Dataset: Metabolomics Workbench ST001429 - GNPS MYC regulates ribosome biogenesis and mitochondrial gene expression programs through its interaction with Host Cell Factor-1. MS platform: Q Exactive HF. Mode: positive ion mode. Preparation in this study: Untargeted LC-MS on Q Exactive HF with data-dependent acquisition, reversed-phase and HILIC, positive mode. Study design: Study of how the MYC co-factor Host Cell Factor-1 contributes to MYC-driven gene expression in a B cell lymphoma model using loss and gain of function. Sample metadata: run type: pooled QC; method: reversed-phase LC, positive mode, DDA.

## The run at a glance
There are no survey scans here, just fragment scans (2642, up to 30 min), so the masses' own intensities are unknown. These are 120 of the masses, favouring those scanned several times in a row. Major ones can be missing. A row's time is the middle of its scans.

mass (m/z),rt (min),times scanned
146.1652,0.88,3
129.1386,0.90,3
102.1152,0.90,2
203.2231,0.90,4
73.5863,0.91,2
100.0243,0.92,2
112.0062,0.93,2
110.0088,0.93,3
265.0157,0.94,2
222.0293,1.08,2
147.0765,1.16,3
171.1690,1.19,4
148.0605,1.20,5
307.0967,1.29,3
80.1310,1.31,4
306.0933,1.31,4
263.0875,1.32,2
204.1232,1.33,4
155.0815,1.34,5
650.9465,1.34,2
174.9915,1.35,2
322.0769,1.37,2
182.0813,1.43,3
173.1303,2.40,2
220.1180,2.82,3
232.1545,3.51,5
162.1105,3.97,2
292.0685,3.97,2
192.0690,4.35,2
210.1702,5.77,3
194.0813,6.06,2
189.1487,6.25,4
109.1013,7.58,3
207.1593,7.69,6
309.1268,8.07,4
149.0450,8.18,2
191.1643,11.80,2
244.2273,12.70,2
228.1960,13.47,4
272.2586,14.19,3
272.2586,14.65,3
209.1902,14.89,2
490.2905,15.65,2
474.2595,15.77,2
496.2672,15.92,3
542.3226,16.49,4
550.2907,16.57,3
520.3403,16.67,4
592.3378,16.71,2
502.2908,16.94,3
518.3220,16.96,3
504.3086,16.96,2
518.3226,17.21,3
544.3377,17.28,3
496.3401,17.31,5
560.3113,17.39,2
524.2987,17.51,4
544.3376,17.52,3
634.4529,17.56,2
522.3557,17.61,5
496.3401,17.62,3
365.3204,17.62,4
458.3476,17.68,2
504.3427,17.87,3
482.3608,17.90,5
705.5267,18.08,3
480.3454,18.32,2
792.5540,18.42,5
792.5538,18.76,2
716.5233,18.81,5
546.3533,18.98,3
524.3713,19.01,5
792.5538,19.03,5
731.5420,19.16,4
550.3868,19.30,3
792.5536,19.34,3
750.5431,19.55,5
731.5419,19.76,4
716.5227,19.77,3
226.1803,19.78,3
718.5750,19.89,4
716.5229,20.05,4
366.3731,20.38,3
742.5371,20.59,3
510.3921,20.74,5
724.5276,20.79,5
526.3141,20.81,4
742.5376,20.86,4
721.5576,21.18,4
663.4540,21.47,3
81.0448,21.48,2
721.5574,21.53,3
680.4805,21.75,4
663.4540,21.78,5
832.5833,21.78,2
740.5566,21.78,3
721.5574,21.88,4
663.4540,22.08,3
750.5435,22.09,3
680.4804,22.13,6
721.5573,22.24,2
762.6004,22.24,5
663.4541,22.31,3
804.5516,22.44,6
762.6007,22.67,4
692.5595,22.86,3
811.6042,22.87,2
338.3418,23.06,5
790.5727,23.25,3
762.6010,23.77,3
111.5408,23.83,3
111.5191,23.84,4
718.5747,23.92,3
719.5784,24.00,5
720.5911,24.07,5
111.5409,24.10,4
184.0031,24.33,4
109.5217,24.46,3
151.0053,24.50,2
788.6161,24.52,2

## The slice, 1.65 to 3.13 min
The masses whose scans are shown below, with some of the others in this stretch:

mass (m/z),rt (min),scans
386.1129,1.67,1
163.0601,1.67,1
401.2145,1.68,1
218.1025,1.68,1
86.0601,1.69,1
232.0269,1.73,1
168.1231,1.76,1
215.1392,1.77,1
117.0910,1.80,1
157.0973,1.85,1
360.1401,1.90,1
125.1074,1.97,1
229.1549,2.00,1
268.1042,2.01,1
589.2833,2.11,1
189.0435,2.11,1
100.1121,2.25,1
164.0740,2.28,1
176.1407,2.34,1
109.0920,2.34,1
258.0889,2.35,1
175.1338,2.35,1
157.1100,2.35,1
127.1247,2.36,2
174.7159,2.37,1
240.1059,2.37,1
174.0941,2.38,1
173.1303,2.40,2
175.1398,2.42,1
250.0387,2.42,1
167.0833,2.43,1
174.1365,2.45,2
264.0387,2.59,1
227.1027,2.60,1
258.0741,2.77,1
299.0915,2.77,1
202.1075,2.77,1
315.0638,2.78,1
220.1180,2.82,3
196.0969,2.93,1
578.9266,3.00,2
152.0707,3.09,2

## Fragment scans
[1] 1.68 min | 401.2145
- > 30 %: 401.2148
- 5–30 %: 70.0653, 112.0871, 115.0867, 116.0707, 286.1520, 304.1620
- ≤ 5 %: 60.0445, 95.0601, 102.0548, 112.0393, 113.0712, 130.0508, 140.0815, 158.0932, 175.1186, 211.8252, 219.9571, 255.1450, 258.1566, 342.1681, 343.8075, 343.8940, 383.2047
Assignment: Ion C16H29N6O6+, likely [M+H]+ of C16H28N6O6; structure open. (p = 0.97). Class: Polypeptides.
Peaks: 60.0445 C2H6NO+; 70.0653 C4H8N+; 95.0601 C5H7N2+; 102.0548 C4H8NO2+; 112.0393 C5H6NO2+; 112.0871 C5H10N3+; 113.0712 C5H9N2O+; 115.0867 C5H11N2O+; 116.0707 C5H10NO2+; 130.0508 C5H8NO3+; 140.0815 C6H10N3O+; 158.0932 C6H12N3O2+; 175.1186 C6H15N4O2+; 255.1450 C11H19N4O3+; 258.1566 C10H20N5O3+; 286.1520 C11H20N5O4+; 304.1620 C11H22N5O5+ (loss of C5H7NO); 383.2047 C16H27N6O5+ (loss of H2O); 401.2148 C16H29N6O6+ precursor

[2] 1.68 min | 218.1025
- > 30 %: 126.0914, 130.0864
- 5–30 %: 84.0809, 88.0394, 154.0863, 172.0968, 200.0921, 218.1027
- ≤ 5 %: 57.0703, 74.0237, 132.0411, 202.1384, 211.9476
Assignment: Ion C9H16NO5+, likely [M+H]+ of C9H15NO5; structure open. (p = 0.99).
Peaks: 74.0237 C2H4NO2+; 84.0809 C5H10N+; 88.0394 C3H6NO2+; 126.0914 C7H12NO+ (loss of C2H4O4); 130.0864 C6H12NO2+ (loss of C3H4O3); 154.0863 C8H12NO2+ (loss of CH2O2 + H2O); 172.0968 C8H14NO3+ (loss of CH2O2); 200.0921 C9H14NO4+ (loss of H2O); 218.1027 C9H16NO5+ precursor

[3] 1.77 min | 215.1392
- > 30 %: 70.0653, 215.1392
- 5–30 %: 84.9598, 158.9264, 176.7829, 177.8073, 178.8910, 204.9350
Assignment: Ion C10H19N2O3+, likely [M+H]+ of C10H18N2O3; structure open. (p = 0.95). Class: Carboxylic acids and derivatives.
Possible structures for C10H18N2O3 [M+H]+ (probability): 23% H-Pro-Val-OH, CC(C)C(NC(=O)C1CCCN1)C(=O)O; 77% something else
Peaks: 70.0653 C4H8N+; 215.1392 C10H19N2O3+ precursor

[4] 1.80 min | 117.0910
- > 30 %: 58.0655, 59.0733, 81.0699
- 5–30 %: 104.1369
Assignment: Ion C6H13O2+, likely [M+H]+ of C6H12O2; structure open. Some main peaks are unassigned, so the spectrum may be mixed.

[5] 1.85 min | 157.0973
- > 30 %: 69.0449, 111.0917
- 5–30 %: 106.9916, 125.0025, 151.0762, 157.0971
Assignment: Ion C7H13N2O2+, likely [M+H]+ of C7H12N2O2; structure open. (p = 0.94). Class: Carboxylic acids and derivatives.
Peaks: 69.0449 C3H5N2+ (loss of C4H8O2); 111.0917 C6H11N2+ (loss of CH2O2); 157.0971 C7H13N2O2+ precursor

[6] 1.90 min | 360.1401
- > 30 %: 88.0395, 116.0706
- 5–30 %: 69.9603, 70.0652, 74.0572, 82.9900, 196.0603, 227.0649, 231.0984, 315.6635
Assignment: Ion C14H22N3O8+, likely [M+H]+ of C14H21N3O8; structure open. (p = 0.98).
Possible structures for C14H21N3O8 [M+H]+ (probability): 7% Glu-Asp-Pro, NC(CCC(=O)O)C(=O)NC(CC(=O)O)C(=O)N1CCCC1C(=O)O; 6% CC(=O)NC(CO)C(=O)NC(CC(=O)O)C(=O)N1CCCC1C(=O)O (in silico); 87% something else
Peaks: 70.0652 C4H8N+; 88.0395 C3H6NO2+; 116.0706 C5H10NO2+; 196.0603 C9H10NO4+; 231.0984 C9H15N2O5+

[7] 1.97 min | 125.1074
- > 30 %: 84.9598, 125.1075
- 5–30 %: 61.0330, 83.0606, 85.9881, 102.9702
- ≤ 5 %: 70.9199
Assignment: Precursor loses C3H6 to 83.0606. Low-mass fragments fit 83.0606 C4H7N2+.

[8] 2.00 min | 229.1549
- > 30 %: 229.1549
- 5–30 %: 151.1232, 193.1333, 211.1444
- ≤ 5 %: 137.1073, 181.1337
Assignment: Ion C11H21N2O3+, likely [M+H]+ of C11H20N2O3; structure open. (p = 0.84).
Peaks: 137.1073 C8H13N2+ (loss of C3H8O3); 151.1232 C9H15N2+ (loss of C2H6O3); 181.1337 C10H17N2O+ (loss of CH4O2); 193.1333 C11H17N2O+ (loss of 2 H2O); 211.1444 C11H19N2O2+ (loss of H2O); 229.1549 C11H21N2O3+ precursor

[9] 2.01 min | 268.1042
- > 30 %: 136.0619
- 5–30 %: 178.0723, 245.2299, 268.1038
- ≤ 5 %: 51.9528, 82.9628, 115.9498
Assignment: The ion is C10H14N5O4+. (p = 0.95).
Possible structures for C10H13N5O4 [M+H]+ (probability): 10% 2-(hydroxymethyl)-5-(2-imino-1H-purin-9-yl)oxolane-3,4-diol, N=c1nc2c(c[nH]1)ncn2C1OC(CO)C(O)C1O; 7% 2-(6-aminopurin-9-yl)-5-methoxyoxolane-3,4-diol, COC1OC(n2cnc3c(N)ncnc32)C(O)C1O; 5% Adenosine, Nc1ncnc2c1ncn2C1OC(CO)C(O)C1O; 78% something else
Peaks: 136.0619 C5H6N5+; 178.0723 C7H8N5O+ (loss of C3H6O3); 268.1038 C10H14N5O4+ precursor

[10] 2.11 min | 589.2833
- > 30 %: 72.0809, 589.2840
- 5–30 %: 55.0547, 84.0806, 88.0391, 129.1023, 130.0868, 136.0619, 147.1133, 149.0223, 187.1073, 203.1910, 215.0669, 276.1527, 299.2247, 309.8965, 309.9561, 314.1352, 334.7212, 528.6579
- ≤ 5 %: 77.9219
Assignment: Low-mass fragments fit 147.1133 C6H15N2O2+, 136.0619 C5H6N5+, 130.0868 C6H12NO2+, 129.1023 C6H13N2O+, 88.0391 C3H6NO2+, 84.0806 C5H10N+, 72.0809 C4H10N+, 55.0547 C4H7+. Commonly read as 136.0619 (protonated adenine), 84.0806 (lysine or pipecolate immonium), though other structures fit.

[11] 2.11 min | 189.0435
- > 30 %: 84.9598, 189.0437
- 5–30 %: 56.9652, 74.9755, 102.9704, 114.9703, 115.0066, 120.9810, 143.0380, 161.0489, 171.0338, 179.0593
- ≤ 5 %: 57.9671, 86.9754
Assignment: Likely calcium adduct ion: CaC6H13O4+. (p = 0.85)

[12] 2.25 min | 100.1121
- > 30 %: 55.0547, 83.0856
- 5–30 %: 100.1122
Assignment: The ion is C6H14N+. (p = 1.00).
Peaks: 55.0547 C4H7+ (loss of C2H7N); 83.0856 C6H11+ (loss of NH3); 100.1122 C6H14N+ precursor

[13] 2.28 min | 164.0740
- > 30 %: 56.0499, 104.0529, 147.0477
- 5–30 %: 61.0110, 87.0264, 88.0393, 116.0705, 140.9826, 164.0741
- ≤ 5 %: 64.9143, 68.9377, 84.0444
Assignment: Neutral formula C6H13NO2S ([M+H]+); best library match Methionine methyl ester, SMILES COC(=O)C(N)CCSC. (Organic acids and derivatives > Carboxylic acids and derivatives).
Peaks: 56.0499 C3H6N+; 61.0110 C2H5S+; 84.0444 C4H6NO+; 87.0264 C4H7S+ (loss of C2H7NO2); 88.0393 C3H6NO2+ (loss of C3H8S); 104.0529 C4H10NS+ (loss of C2H4O2); 116.0705 C5H10NO2+ (loss of CH4S); 147.0477 C6H11O2S+ (loss of NH3); 164.0741 C6H14NO2S+ precursor

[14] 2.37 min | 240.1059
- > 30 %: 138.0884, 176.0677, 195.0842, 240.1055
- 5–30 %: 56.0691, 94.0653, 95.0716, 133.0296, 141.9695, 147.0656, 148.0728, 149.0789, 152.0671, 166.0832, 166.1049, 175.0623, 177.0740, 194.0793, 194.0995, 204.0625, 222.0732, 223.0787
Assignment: Precursor loses NH3 to 223.0787, CH3NO to 195.0842, CH2O2 to 194.0995. Low-mass fragments fit 94.0653 C6H8N+.

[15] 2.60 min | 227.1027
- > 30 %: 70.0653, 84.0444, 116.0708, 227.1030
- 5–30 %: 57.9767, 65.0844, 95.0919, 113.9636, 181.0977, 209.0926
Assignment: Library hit: PyroGlu-Pro; C10H14N2O4; [M+H]+; O=C1CCC(C(=O)N2CCCC2C(=O)O)N1. A positional isomer or stereoisomer could give the same spectrum.
Peaks: 70.0653 C4H8N+ pyrrolinium (proline/pyrrolidine immonium); 84.0444 C4H6NO+; 116.0708 C5H10NO2+; 181.0977 C9H13N2O2+ (loss of CH2O2); 209.0926 C10H13N2O3+ (loss of H2O); 227.1030 C10H15N2O4+ precursor

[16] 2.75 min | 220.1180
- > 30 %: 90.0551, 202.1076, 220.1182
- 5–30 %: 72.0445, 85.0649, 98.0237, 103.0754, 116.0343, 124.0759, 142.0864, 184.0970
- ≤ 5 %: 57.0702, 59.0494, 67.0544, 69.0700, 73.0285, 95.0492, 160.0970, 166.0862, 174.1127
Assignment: [M+H]+ of pantothenic acid (C9H17NO5); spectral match. CC(C)(CO)C(O)C(=O)NCCC(=O)O Isomers are not excluded. Compound class: Organooxygen compounds.
Peaks: 57.0702 C4H9+; 59.0494 C3H7O+; 67.0544 C5H7+; 69.0700 C5H9+; 72.0445 C3H6NO+; 73.0285 C3H5O2+; 85.0649 C5H9O+; 90.0551 C3H8NO2+; 95.0492 C6H7O+; 98.0237 C4H4NO2+; 103.0754 C5H11O2+; 116.0343 C4H6NO3+; 124.0759 C7H10NO+; 142.0864 C7H12NO2+ (loss of C2H6O3); 160.0970 C7H14NO3+ (loss of C2H4O2); 166.0862 C9H12NO2+ (loss of 3 H2O); 174.1127 C8H16NO3+ (loss of CH2O2); 184.0970 C9H14NO3+ (loss of 2 H2O); 202.1076 C9H16NO4+ (loss of H2O); 220.1182 C9H18NO5+ precursor

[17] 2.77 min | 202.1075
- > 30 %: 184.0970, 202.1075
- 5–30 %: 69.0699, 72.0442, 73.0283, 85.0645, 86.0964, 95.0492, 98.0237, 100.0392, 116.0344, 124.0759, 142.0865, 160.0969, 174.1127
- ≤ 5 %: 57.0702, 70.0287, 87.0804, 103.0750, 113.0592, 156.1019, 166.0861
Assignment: Comes out with scan 16, and together they fit one molecule, C9H17NO5, as [M+H]+ there and [M+H-H2O]+ here. The ion is then C9H16NO4+.
Peaks: 57.0702 C4H9+; 69.0699 C5H9+; 70.0287 C3H4NO+; 72.0442 C3H6NO+; 73.0283 C3H5O2+; 85.0645 C5H9O+; 86.0964 C5H12N+; 87.0804 C5H11O+; 95.0492 C6H7O+; 98.0237 C4H4NO2+; 100.0392 C4H6NO2+; 103.0750 C5H11O2+ (loss of C4H5NO2); 113.0592 C6H9O2+ (loss of C3H7NO2); 116.0344 C4H6NO3+ (loss of C5H10O); 124.0759 C7H10NO+ (loss of C2H6O3); 142.0865 C7H12NO2+ (loss of C2H4O2); 156.1019 C8H14NO2+ (loss of CH2O2); 160.0969 C7H14NO3+ (loss of C2H2O); 166.0861 C9H12NO2+ (loss of 2 H2O); 174.1127 C8H16NO3+ (loss of CO); 184.0970 C9H14NO3+ (loss of H2O); 202.1075 C9H16NO4+ precursor

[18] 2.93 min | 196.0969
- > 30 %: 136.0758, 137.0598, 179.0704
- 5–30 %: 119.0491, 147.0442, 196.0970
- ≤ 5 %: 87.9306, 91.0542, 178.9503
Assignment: Putatively Tyrosine methyl ester (C10H13NO3, [M+H]+): COC(=O)C(N)Cc1ccc(O)cc1 Isomers are not excluded.
Peaks: 91.0542 C7H7+ benzyl/tropylium; 119.0491 C8H7O+ (loss of C2H7NO2); 136.0758 C8H10NO+ tyrosine immonium; 137.0598 C8H9O2+ (loss of C2H5NO); 147.0442 C9H7O2+; 179.0704 C10H11O3+ (loss of NH3); 196.0970 C10H14NO3+ precursor

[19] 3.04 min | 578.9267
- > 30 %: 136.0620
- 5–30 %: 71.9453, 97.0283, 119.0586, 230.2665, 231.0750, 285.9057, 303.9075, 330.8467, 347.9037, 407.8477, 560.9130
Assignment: Low-mass fragments fit 136.0620 C5H6N5+, 97.0283 C5H5O2+. Commonly read as 136.0620 (protonated adenine), though other structures fit.

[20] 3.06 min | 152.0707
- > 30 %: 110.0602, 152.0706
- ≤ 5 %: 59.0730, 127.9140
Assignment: Ion C8H10NO2+, likely [M+H]+ of C8H9NO2; structure open. (p = 0.93).
Possible structures for C8H9NO2 [M+H]+ (probability): 27% Acetaminophen, CC(=O)Nc1ccc(O)cc1; 73% something else
Peaks: 110.0602 C6H8NO+ (loss of C2H2O); 152.0706 C8H10NO2+ precursor

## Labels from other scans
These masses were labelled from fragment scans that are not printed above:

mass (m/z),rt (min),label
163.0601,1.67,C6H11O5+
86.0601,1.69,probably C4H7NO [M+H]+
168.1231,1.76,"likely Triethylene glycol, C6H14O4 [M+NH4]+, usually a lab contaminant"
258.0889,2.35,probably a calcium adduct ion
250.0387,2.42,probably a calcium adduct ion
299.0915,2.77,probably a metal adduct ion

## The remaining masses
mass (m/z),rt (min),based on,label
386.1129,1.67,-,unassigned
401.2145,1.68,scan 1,probably C16H28N6O6 [M+H]+
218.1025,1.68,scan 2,probably C9H15NO5 [M+H]+
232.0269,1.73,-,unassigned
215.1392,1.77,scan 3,probably C10H18N2O3 [M+H]+
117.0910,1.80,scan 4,probably C6H12O2 [M+H]+ (the spectrum may be mixed)
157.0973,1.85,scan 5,probably C7H12N2O2 [M+H]+
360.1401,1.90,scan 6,probably C14H21N3O8 [M+H]+
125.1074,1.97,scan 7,unassigned
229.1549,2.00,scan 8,probably C11H20N2O3 [M+H]+
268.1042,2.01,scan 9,C10H14N5O4+
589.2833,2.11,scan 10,unassigned
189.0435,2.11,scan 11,probably a calcium adduct ion
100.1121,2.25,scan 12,C6H14N+
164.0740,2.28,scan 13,"putatively Methionine methyl ester, C6H13NO2S [M+H]+"
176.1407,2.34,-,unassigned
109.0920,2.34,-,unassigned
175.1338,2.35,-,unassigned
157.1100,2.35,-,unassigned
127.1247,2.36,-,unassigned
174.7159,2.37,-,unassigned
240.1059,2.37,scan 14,unassigned
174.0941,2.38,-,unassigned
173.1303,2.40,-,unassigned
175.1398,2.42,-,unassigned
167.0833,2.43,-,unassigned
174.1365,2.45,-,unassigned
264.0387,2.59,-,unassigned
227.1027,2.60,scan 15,"putatively PyroGlu-Pro, C10H14N2O4 [M+H]+"
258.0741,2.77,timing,probably [M+K]+ of the molecule that gives 220.1180 (putatively pantothenic acid)
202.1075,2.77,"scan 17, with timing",probably [M+H-H2O]+ of the molecule that gives 220.1180 (putatively pantothenic acid)
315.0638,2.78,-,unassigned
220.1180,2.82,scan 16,"putatively pantothenic acid, C9H17NO5 [M+H]+"
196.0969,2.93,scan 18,"putatively Tyrosine methyl ester, C10H13NO3 [M+H]+"
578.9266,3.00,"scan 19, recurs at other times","unassigned (perhaps background, or a peak's tail)"
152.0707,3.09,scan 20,probably C8H9NO2 [M+H]+

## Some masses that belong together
- At 2.82 min, 3 masses probably come from one molecule, putatively pantothenic acid (C9H17NO5): 220.1180 [M+H]+, 258.0741 [M+K]+ and 202.1075 [M+H-H2O]+.